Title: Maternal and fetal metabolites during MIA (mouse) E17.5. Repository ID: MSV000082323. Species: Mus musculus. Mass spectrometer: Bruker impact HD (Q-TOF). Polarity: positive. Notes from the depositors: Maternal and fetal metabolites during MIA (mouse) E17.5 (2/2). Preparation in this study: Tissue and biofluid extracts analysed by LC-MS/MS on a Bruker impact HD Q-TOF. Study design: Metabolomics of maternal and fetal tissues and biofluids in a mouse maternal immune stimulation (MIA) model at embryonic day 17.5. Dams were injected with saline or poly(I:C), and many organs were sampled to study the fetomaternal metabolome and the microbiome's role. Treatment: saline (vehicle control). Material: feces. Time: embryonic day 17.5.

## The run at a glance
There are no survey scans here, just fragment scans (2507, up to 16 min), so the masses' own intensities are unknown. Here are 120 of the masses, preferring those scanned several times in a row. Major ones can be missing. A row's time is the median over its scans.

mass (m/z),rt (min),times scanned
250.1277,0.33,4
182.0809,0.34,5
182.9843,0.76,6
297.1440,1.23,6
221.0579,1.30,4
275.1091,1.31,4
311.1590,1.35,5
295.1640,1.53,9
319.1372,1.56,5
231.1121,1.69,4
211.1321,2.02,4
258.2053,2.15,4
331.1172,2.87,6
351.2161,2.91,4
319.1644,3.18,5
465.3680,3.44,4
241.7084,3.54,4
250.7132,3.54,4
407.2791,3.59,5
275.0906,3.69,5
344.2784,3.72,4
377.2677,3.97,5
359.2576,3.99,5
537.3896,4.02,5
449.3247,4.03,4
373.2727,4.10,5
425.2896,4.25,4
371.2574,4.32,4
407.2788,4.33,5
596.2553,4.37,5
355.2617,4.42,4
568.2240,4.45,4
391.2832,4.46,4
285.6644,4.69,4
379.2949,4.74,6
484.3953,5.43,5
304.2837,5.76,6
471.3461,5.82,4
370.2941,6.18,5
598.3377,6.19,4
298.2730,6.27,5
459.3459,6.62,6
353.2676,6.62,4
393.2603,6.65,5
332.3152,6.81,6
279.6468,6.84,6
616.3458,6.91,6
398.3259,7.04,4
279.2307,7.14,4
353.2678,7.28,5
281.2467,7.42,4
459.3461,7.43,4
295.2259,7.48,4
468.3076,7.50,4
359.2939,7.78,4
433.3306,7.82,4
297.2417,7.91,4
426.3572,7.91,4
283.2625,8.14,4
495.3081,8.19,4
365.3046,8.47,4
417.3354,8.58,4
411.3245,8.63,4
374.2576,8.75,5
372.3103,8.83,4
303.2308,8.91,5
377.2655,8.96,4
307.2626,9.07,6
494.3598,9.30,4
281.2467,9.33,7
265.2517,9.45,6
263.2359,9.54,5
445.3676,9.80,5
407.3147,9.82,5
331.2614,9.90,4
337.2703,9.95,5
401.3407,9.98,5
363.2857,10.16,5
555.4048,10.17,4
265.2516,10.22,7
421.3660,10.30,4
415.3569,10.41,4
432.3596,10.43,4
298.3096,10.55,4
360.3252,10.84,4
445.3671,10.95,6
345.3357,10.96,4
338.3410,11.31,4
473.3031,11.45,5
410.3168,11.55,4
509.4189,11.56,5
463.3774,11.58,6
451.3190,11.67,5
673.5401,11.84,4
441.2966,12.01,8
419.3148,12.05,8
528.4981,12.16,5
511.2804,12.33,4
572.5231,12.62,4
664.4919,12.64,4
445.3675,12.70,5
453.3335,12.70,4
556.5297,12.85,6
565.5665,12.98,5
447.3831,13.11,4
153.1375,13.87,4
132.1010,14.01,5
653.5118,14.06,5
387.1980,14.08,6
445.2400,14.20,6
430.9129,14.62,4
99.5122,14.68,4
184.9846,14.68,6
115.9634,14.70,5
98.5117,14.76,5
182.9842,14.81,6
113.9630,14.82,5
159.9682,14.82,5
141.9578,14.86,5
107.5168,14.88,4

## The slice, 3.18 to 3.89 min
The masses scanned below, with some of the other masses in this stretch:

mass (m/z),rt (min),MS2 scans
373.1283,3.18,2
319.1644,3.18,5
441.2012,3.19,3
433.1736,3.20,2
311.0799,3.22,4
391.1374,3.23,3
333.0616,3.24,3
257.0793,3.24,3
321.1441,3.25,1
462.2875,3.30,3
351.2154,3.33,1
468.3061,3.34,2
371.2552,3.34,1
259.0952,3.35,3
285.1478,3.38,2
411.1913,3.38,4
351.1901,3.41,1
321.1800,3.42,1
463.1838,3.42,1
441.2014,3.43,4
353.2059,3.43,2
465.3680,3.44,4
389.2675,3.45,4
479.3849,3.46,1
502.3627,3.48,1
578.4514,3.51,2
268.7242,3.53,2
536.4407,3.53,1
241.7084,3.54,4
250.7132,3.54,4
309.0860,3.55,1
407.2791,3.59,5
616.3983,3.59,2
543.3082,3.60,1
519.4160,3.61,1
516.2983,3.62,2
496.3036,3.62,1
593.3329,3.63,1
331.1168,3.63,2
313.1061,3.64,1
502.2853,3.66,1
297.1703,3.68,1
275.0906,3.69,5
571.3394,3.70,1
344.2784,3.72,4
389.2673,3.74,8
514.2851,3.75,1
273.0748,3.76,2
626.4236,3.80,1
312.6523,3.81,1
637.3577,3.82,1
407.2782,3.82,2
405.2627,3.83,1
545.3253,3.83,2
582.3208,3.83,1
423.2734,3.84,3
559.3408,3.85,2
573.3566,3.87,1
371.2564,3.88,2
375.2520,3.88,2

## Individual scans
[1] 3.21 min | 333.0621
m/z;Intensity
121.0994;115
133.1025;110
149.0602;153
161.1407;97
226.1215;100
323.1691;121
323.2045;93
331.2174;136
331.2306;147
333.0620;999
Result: Composition C12H14N4NaO4S+; not identified further. This ion alone may not settle the call.

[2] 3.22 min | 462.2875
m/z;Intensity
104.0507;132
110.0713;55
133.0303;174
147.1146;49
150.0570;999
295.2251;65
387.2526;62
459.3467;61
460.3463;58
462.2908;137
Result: Ion formula probably C23H44NO6S+. This scan alone may not settle the call.
Peak assignments:
133.0303 = C5H9O2S+
150.0570 = C5H12NO2S+
295.2251 = C18H31O3+
462.2908 = C23H44NO6S+ (precursor)

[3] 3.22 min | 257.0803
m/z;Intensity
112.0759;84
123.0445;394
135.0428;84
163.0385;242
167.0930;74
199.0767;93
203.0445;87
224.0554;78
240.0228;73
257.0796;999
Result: Likely formula C15H12O4 ([M+H]+, ion C15H13O4+).

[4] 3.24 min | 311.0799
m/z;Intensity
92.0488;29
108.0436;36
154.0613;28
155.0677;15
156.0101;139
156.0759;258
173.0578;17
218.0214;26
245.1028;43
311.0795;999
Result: Putatively Sulfadimethoxine (C12H14N4O4S, [M+H]+): COc1cc(NS(=O)(=O)c2ccc(N)cc2)nc(OC)n1 The isomer Sulfadoxine (COc1ncnc(NS(=O)(=O)c2ccc(N)cc2)c1OC) fits about as well. Class: Benzenoids > Benzene and substituted derivatives.
Peak assignments:
92.0488 = C6H6N+
108.0436 = C6H6NO+
154.0613 = C6H8N3O2+
156.0101 = C6H6NO2S+
156.0759 = C6H10N3O2+
218.0214 = C6H8N3O4S+ loss of C6H7N
245.1028 = C12H13N4O2+ loss of H2O2S
311.0795 = C12H15N4O4S+ (precursor)

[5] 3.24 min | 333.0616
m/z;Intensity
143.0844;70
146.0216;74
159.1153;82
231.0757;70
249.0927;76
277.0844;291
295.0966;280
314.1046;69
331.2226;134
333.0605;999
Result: Elutes with scan 4, and the two masses fit one molecule, C12H14N4O4S, as [M+H]+ there and [M+Na]+ here. That would make the ion C12H14N4NaO4S+.

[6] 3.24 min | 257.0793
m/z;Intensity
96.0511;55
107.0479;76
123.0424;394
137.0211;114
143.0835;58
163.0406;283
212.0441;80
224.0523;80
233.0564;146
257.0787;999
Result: Ion formula probably C15H13O4+. This scan alone may not settle the call.

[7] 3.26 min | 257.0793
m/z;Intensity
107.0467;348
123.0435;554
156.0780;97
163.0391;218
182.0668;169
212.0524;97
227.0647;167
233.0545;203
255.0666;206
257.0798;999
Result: Ion formula probably C15H13O4+. This scan alone may not settle the call.

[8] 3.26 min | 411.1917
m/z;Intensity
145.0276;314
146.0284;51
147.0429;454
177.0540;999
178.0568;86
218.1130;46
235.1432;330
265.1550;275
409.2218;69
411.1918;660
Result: [M+H]+ of C23H26N2O5; best candidate, uncertain: COc1cc(C=CC(=O)NCCCCNC(=O)C=Cc2ccc(O)cc2)ccc1O. Likely class: Cinnamic acids and derivatives.
Ranked candidates for C23H26N2O5 [M+H]+:
COc1cc(C=CC(=O)NCCCCNC(=O)C=Cc2ccc(O)cc2)ccc1O 69%
Coumaroyl feruloylputrescine, COc1cc(C=CC(=O)N(CCCCN)C(=O)C=Cc2ccc(O)cc2)ccc1O 4%
other 27%
Peak assignments:
145.0276 = C9H5O2+
147.0429 = C9H7O2+
177.0540 = C10H9O3+
235.1432 = C13H19N2O2+
411.1918 = C23H27N2O5+ (precursor)

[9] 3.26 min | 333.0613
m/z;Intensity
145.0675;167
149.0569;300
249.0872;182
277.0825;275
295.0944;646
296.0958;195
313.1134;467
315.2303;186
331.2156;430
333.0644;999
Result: Comes out with scan 4, and the two masses fit one molecule, C12H14N4O4S, as [M+H]+ there and [M+Na]+ here. From this scan alone: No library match. No formula scored well.

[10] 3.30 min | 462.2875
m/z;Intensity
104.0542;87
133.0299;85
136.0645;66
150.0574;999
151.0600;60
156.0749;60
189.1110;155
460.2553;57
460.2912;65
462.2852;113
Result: Ion formula probably C23H44NO6S+.
Peak assignments:
150.0574 = C5H12NO2S+
189.1110 = C9H17O4+
462.2852 = C23H44NO6S+ (precursor)

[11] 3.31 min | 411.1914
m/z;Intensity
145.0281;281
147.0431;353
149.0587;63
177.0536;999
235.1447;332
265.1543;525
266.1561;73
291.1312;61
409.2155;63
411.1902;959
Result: [M+H]+ of C23H26N2O5; best candidate, uncertain: COc1cc(C=CC(=O)NCCCCNC(=O)C=Cc2ccc(O)cc2)ccc1O. Likely class: Cinnamic acids and derivatives.
Ranked candidates for C23H26N2O5 [M+H]+:
COc1cc(C=CC(=O)NCCCCNC(=O)C=Cc2ccc(O)cc2)ccc1O 69%
Coumaroyl feruloylputrescine, COc1cc(C=CC(=O)N(CCCCN)C(=O)C=Cc2ccc(O)cc2)ccc1O 4%
other 27%
Peak assignments:
145.0281 = C9H5O2+
147.0431 = C9H7O2+
149.0587 = C9H9O2+
177.0536 = C10H9O3+
265.1543 = C14H21N2O3+
411.1902 = C23H27N2O5+ (precursor)

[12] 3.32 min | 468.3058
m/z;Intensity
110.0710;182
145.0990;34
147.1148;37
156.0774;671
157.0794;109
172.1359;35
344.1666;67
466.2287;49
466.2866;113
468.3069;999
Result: Ion formula probably C24H42N3O6+. Likely class: Carboxylic acids and derivatives.
Peak assignments:
110.0710 = C5H8N3+
468.3069 = C24H42N3O6+ (precursor)

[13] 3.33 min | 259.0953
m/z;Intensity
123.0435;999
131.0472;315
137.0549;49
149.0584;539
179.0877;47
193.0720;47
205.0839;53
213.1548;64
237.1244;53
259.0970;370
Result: Likely formula C15H14O4 ([M+H]+, ion C15H15O4+). This scan alone may not settle the call.
Peak assignments:
123.0435 = C7H7O2+
149.0584 = C9H9O2+
259.0970 = C15H15O4+ (precursor)

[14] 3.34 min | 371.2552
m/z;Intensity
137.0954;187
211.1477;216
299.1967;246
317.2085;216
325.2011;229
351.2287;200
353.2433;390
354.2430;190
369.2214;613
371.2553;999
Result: Composition C24H35O3+; not identified further. May be an in-source fragment. Some main peaks are unassigned, so the spectrum may be mixed.

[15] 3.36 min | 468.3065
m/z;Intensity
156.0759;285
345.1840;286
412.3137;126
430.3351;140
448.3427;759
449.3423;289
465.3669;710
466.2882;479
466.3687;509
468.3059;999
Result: Ion formula probably C24H42N3O6+. This scan alone may not settle the call. Some main peaks are unassigned, so the spectrum may be mixed.

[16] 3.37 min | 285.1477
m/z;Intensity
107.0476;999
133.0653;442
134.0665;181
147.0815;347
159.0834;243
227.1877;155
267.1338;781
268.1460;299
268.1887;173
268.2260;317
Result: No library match. No formula scored well.

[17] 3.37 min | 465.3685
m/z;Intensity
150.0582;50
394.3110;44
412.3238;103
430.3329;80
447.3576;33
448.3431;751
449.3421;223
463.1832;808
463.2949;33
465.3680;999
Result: Ion formula probably C27H49N2O4+. This scan alone may not settle the call.

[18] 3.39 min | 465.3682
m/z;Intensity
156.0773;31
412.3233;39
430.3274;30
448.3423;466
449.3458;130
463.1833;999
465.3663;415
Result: Ion formula probably C27H49N2O4+. This scan alone may not settle the call.

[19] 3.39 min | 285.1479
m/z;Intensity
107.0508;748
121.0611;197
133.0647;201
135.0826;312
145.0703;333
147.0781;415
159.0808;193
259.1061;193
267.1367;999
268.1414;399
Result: Composition C18H21O3+; not identified further. Some main peaks are unassigned, so the spectrum may be mixed.

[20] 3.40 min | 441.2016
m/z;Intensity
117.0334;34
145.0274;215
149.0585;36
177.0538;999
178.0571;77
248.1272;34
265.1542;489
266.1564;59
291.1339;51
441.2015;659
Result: Putatively Diferuloyl putrescine (C24H28N2O6, [M+H]+): COc1cc(C=CC(=O)NCCCCNC(=O)C=Cc2ccc(O)c(OC)c2)ccc1O.
Peak assignments:
117.0334 = C8H5O+
145.0274 = C9H5O2+
149.0585 = C9H9O2+ from *C=Cc1ccc(O)c(OC)c1
177.0538 = C10H9O3+ feruloyl acylium
248.1272 = C14H18NO3+ from *CCCCNC(=O)C=Cc1ccc(O)c(OC)c1
265.1542 = C14H21N2O3+ from *NCCCCNC(=O)C=Cc1ccc(O)c(OC)c1
291.1339 = C15H19N2O4+ from *C(=O)NCCCCNC(=O)C=Cc1ccc(O)c(OC)c1
441.2015 = C24H29N2O6+ (precursor)

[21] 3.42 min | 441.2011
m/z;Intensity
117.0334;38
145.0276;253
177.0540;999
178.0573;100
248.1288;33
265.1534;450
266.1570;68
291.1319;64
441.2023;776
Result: Diferuloyl putrescine, C24H28N2O6, [M+H]+, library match (level 2). SMILES COc1cc(C=CC(=O)NCCCCNC(=O)C=Cc2ccc(O)c(OC)c2)ccc1O. Class: Benzenoids > Phenols.
Peak assignments:
117.0334 = C8H5O+
145.0276 = C9H5O2+
177.0540 = C10H9O3+ feruloyl acylium
265.1534 = C14H21N2O3+ from *NCCCCNC(=O)C=Cc1ccc(O)c(OC)c1
441.2023 = C24H29N2O6+ (precursor)

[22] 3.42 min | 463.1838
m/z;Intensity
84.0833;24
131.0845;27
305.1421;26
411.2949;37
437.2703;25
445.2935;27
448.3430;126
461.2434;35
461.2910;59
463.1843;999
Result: Appears at about the same time as scan 20, and together they fit one molecule, C24H28N2O6, as [M+H]+ there and [M+Na]+ here. So this ion is probably C24H28N2NaO6+.

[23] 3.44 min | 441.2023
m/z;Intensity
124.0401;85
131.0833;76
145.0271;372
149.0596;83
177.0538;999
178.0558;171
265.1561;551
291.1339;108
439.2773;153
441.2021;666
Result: [M+H]+ of C24H28N2O6; probably Diferuloyl putrescine, COc1cc(C=CC(=O)NCCCCNC(=O)C=Cc2ccc(O)c(OC)c2)ccc1O or a near isomer. Likely class: Cinnamic acids and derivatives.
Ranked candidates for C24H28N2O6 [M+H]+:
Diferuloyl putrescine, COc1cc(C=CC(=O)NCCCCNC(=O)C=Cc2ccc(O)c(OC)c2)ccc1O 43%
COc1ccc(C=CC(=O)NCCCCNC(=O)C=Cc2ccc(OC)c(O)c2)cc1O 3%
other 54%
Peak assignments:
145.0271 = C9H5O2+
149.0596 = C9H9O2+
177.0538 = C10H9O3+
291.1339 = C15H19N2O4+
441.2021 = C24H29N2O6+ (precursor)

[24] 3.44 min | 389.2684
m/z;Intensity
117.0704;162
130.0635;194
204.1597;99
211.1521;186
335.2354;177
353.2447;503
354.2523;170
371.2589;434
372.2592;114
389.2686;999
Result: Composition C24H37O4+; not identified further.

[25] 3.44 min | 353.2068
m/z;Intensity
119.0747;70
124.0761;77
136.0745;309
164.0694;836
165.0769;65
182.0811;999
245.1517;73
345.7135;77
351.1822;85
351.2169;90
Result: Ion formula probably C18H29N2O5+.
Ranked candidates for C18H28N2O5 [M+H]+:
CC(C)(C)OC(=O)NC(C=CC(=O)OC1CCC1)CC1CCNC1=O 19%
Cc1cc(C)n(C)c(=O)c1C(=O)N(CC(C)C)C1COCC(O)C1O 3%
other 78%
Peak assignments:
124.0761 = C7H10NO+
136.0745 = C8H10NO+
164.0694 = C9H10NO2+
182.0811 = C9H12NO3+
245.1517 = C16H21O2+

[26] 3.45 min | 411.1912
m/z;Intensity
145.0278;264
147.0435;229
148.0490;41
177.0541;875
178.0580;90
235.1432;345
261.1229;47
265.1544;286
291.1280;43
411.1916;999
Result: [M+H]+ of C23H26N2O5, probably COc1cc(C=CC(=O)NCCCCNC(=O)C=Cc2ccc(O)cc2)ccc1O. Likely class: Cinnamic acids and derivatives.
Ranked candidates for C23H26N2O5 [M+H]+:
COc1cc(C=CC(=O)NCCCCNC(=O)C=Cc2ccc(O)cc2)ccc1O 72%
Coumaroyl feruloylputrescine, COc1cc(C=CC(=O)N(CCCCN)C(=O)C=Cc2ccc(O)cc2)ccc1O 4%
other 24%
Peak assignments:
145.0278 = C9H5O2+
147.0435 = C9H7O2+ coumaroyl acylium
177.0541 = C10H9O3+ feruloyl acylium
235.1432 = C13H19N2O2+ from *NCCCCNC(=O)C=Cc1ccc(O)cc1
261.1229 = C14H17N2O3+
265.1544 = C14H21N2O3+
411.1916 = C23H27N2O5+ (precursor)

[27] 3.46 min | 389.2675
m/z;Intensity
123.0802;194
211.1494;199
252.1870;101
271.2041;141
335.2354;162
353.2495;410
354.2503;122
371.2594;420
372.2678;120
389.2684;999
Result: Composition C24H37O4+; not identified further.

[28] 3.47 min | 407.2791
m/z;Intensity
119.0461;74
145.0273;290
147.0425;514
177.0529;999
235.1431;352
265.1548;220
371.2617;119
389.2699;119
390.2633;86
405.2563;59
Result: Composition C24H39O5+; not identified further. This scan alone may not settle the call.

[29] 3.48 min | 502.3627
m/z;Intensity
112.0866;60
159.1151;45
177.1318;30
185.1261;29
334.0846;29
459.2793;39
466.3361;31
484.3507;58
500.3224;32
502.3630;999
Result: Ion formula probably C29H48N3O4+.

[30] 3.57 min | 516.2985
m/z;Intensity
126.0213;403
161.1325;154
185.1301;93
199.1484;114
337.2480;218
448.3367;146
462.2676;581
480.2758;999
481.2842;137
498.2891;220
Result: [M+H]+ of C26H45NO7S: taurohyocholic acid, CC(CCC(=O)NCCS(=O)(=O)O)C1CCC2C3C(O)C(O)C4CC(O)CCC4(C)C3CCC12C, or an isomer much like it.
Ranked candidates for C26H45NO7S [M+H]+:
taurohyocholic acid, CC(CCC(=O)NCCS(=O)(=O)O)C1CCC2C3C(O)C(O)C4CC(O)CCC4(C)C3CCC12C 28%
CC(CCC(=O)NCCS(=O)(=O)O)C1CCC2C3CC(O)C4CC(O)CCC4(C)C3CC(O)C12C 7%
CC(CCC(=O)NCCS(=O)(=O)O)C1CCC2C3(O)CCC4CC(O)CCC4(C)C3CC(O)C12C 5%
other 60%
Peak assignments:
126.0213 = C2H8NO3S+
161.1325 = C12H17+
199.1484 = C15H19+
462.2676 = C26H40NO4S+ loss of 3 H2O
480.2758 = C26H42NO5S+ loss of 2 H2O
481.2842 = C26H43NO5S+•

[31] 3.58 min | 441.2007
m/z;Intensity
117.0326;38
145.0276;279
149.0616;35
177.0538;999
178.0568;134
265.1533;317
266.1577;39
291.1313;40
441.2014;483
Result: C24H28N2O6, [M+H]+: Diferuloyl putrescine or an isomer (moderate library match). COc1cc(C=CC(=O)NCCCCNC(=O)C=Cc2ccc(O)c(OC)c2)ccc1O. Belongs to Phenols.
Peak assignments:
117.0326 = C8H5O+
145.0276 = C9H5O2+
177.0538 = C10H9O3+
265.1533 = C14H21N2O3+
441.2014 = C24H29N2O6+ (precursor)

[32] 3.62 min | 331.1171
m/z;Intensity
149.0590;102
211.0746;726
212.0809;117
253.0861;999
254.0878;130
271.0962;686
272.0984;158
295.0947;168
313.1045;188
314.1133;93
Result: Likely formula C18H18O6 ([M+H]+, ion C18H19O6+).
Peak assignments:
149.0590 = C9H9O2+
211.0746 = C14H11O2+
253.0861 = C16H13O3+ loss of C2H6O3
271.0962 = C16H15O4+ loss of C2H4O2
295.0947 = C18H15O4+ loss of 2 H2O
313.1045 = C18H17O5+ loss of H2O

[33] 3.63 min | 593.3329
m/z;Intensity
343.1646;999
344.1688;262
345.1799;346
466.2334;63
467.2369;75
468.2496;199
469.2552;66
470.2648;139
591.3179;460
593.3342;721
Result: Likely formula C33H44N4O6 ([M+H]+, ion C33H45N4O6+). Likely class: Tetrapyrroles and derivatives.
Ranked candidates for C33H44N4O6 [M+H]+:
CCC1=C(C)C(=O)NC1CC1=NC(=Cc2[nH]c(CC3NC(=O)C(CC)C3C)c(C)c2CCC(=O)O)C(CCC(=O)O)=C1C (in silico) 12%
CCC=C(C)C(Cc1[nH]c(C=C2N=C(CC3NC(=O)C(C)=C3CC)C(C)=C2CCC(=O)O)c(CCC(=O)O)c1C)NC=O 4%
other 84%
Peak assignments:
343.1646 = C19H23N2O4+
345.1799 = C19H25N2O4+
593.3342 = C33H45N4O6+ (precursor)

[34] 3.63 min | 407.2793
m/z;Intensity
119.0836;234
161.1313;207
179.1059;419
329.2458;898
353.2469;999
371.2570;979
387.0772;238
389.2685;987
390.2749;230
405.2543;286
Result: Composition C24H39O5+; not identified further.
Peak assignments:
161.1313 = C12H17+
179.1059 = C11H15O2+
329.2458 = C22H33O2+ loss of C2H6O3
353.2469 = C24H33O2+ loss of 3 H2O
371.2570 = C24H35O3+ loss of 2 H2O
389.2685 = C24H37O4+ loss of H2O
390.2749 = C24H38O4+•

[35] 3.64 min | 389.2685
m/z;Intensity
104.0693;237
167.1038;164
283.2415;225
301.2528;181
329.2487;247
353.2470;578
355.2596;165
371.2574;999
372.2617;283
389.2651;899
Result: Composition C24H37O4+; not identified further. Likely class: Steroids and steroid derivatives.
Ranked candidates for C24H36O4 [M+H]+:
3,12-Diketocholanic acid, CC(CCC(=O)O)C1CCC2C3CCC4CC(=O)CCC4(C)C3CC(=O)C12C 24%
3,11-Dioxo-5beta-cholan-24-oic Acid, CC(CCC(=O)O)C1CCC2C3CCC4CC(=O)CCC4(C)C3C(=O)CC12C 5%
other 71%
Peak assignments:
283.2415 = C21H31+
301.2528 = C21H33O+ loss of C3H4O3
353.2470 = C24H33O2+ loss of 2 H2O
371.2574 = C24H35O3+ loss of H2O
389.2651 = C24H37O4+ (precursor)

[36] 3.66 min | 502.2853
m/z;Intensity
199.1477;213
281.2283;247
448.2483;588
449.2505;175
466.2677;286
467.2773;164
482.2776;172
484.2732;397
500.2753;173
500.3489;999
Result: Ion formula probably C25H44NO7S+. This scan alone may not settle the call.

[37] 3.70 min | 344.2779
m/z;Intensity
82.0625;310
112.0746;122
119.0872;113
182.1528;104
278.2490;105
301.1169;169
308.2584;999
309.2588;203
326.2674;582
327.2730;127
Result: Composition C19H38NO4+; not identified further.
Peak assignments:
112.0746 = C6H10NO+
182.1528 = C11H20NO+
308.2584 = C19H34NO2+ loss of 2 H2O
326.2674 = C19H36NO3+ loss of H2O

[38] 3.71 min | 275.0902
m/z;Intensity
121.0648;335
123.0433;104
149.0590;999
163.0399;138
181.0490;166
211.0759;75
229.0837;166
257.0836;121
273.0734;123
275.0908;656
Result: Composition C15H15O5+; not identified further.
Peak assignments:
121.0648 = C8H9O+
123.0433 = C7H7O2+
149.0590 = C9H9O2+
181.0490 = C9H9O4+ loss of C6H6O
275.0908 = C15H15O5+ (precursor)

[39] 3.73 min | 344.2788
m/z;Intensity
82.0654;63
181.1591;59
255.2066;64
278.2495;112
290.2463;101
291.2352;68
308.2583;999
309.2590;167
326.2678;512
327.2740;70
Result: Composition C19H38NO4+; not identified further.
Peak assignments:
82.0654 = C5H8N+
290.2463 = C19H32NO+ loss of 3 H2O
308.2583 = C19H34NO2+ loss of 2 H2O
326.2678 = C19H36NO3+ loss of H2O

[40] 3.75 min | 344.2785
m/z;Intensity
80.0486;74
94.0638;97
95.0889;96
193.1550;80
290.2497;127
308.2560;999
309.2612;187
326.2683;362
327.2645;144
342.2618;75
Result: Composition C19H38NO4+; not identified further.
Peak assignments:
80.0486 = C5H6N+
94.0638 = C6H8N+
308.2560 = C19H34NO2+ loss of 2 H2O
326.2683 = C19H36NO3+ loss of H2O

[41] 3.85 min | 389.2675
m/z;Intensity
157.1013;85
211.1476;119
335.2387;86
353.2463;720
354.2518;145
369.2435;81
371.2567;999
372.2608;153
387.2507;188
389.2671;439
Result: Composition C24H37O4+; not identified further. Likely class: Steroids and steroid derivatives.
Peak assignments:
157.1013 = C12H13+
211.1476 = C16H19+
353.2463 = C24H33O2+ loss of 2 H2O
371.2567 = C24H35O3+ loss of H2O
389.2671 = C24H37O4+ (precursor)

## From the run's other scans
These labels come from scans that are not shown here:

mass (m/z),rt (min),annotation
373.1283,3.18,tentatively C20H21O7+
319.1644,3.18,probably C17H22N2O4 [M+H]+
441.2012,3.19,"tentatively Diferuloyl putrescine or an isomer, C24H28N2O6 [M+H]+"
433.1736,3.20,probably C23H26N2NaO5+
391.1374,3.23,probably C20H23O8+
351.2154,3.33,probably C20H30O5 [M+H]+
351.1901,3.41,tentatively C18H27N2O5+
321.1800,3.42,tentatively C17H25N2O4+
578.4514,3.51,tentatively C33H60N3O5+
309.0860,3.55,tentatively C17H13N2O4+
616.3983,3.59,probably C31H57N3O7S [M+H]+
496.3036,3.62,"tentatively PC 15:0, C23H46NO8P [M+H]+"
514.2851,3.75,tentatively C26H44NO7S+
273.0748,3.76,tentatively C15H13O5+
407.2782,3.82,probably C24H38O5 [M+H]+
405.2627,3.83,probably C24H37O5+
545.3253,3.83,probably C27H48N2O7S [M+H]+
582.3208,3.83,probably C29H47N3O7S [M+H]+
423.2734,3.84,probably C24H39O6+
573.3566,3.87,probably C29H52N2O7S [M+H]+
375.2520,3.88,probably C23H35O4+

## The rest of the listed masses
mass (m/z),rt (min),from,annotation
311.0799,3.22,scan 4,"putatively Sulfadimethoxine or an isomer, C12H14N4O4S [M+H]+, often an added standard"
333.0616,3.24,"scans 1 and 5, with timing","probably [M+Na]+ of the molecule that gives 311.0799 (putatively Sulfadimethoxine or an isomer), often an added standard"
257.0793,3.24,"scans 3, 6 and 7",probably C15H12O4 [M+H]+
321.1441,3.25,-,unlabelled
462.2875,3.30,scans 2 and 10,tentatively C23H44NO6S+
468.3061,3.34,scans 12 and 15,tentatively C24H42N3O6+
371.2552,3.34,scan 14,probably C24H35O3+ (the spectrum may be mixed)
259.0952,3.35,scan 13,probably C15H14O4 [M+H]+
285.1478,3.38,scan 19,probably C18H21O3+ (the spectrum may be mixed)
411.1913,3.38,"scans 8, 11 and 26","likely COc1cc(C=CC(=O)NCCCCNC(=O)C=Cc2ccc(O)cc2)ccc1O, C23H26N2O5 [M+H]+"
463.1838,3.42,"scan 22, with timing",probably [M+Na]+ of the molecule that gives 441.2014 (putatively Diferuloyl putrescine)
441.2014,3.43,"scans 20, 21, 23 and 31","putatively Diferuloyl putrescine, C24H28N2O6 [M+H]+"
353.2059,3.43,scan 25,tentatively C18H29N2O5+
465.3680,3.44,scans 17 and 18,tentatively C27H49N2O4+
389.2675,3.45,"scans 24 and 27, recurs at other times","probably C24H37O4+ (perhaps background, or a peak's tail)"
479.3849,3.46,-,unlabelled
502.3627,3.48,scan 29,tentatively C29H48N3O4+
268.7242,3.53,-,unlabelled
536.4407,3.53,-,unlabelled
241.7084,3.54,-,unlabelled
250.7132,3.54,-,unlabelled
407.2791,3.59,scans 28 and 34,probably C24H39O5+
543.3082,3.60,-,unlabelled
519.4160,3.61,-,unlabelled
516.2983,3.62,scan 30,"taurohyocholic acid or an isomer, C26H45NO7S [M+H]+"
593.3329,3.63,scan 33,probably C33H44N4O6 [M+H]+
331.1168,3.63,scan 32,probably C18H18O6 [M+H]+
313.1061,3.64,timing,probably [M+H-H2O]+ of the molecule that gives 331.1168 (C18H18O6)
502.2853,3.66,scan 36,tentatively C25H44NO7S+
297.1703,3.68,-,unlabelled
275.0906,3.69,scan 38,C15H15O5+
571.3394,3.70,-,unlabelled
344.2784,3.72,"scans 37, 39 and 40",C19H38NO4+
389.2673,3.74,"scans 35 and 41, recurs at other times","C24H37O4+ (perhaps background, or a peak's tail)"
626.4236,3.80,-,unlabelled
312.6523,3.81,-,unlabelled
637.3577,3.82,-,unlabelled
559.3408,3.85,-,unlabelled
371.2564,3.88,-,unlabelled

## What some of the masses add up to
- At 3.22 min, 2 masses probably come from one molecule, putatively Sulfadimethoxine or an isomer (C12H14N4O4S), often an added standard: 311.0799 [M+H]+ and 333.0616 [M+Na]+.
- At 3.43 min, 2 masses probably come from one molecule, putatively Diferuloyl putrescine (C24H28N2O6): 441.2014 [M+H]+ and 463.1838 [M+Na]+.
- At 3.63 min, 2 masses probably come from one molecule, C18H18O6: 331.1168 [M+H]+ and 313.1061 [M+H-H2O]+.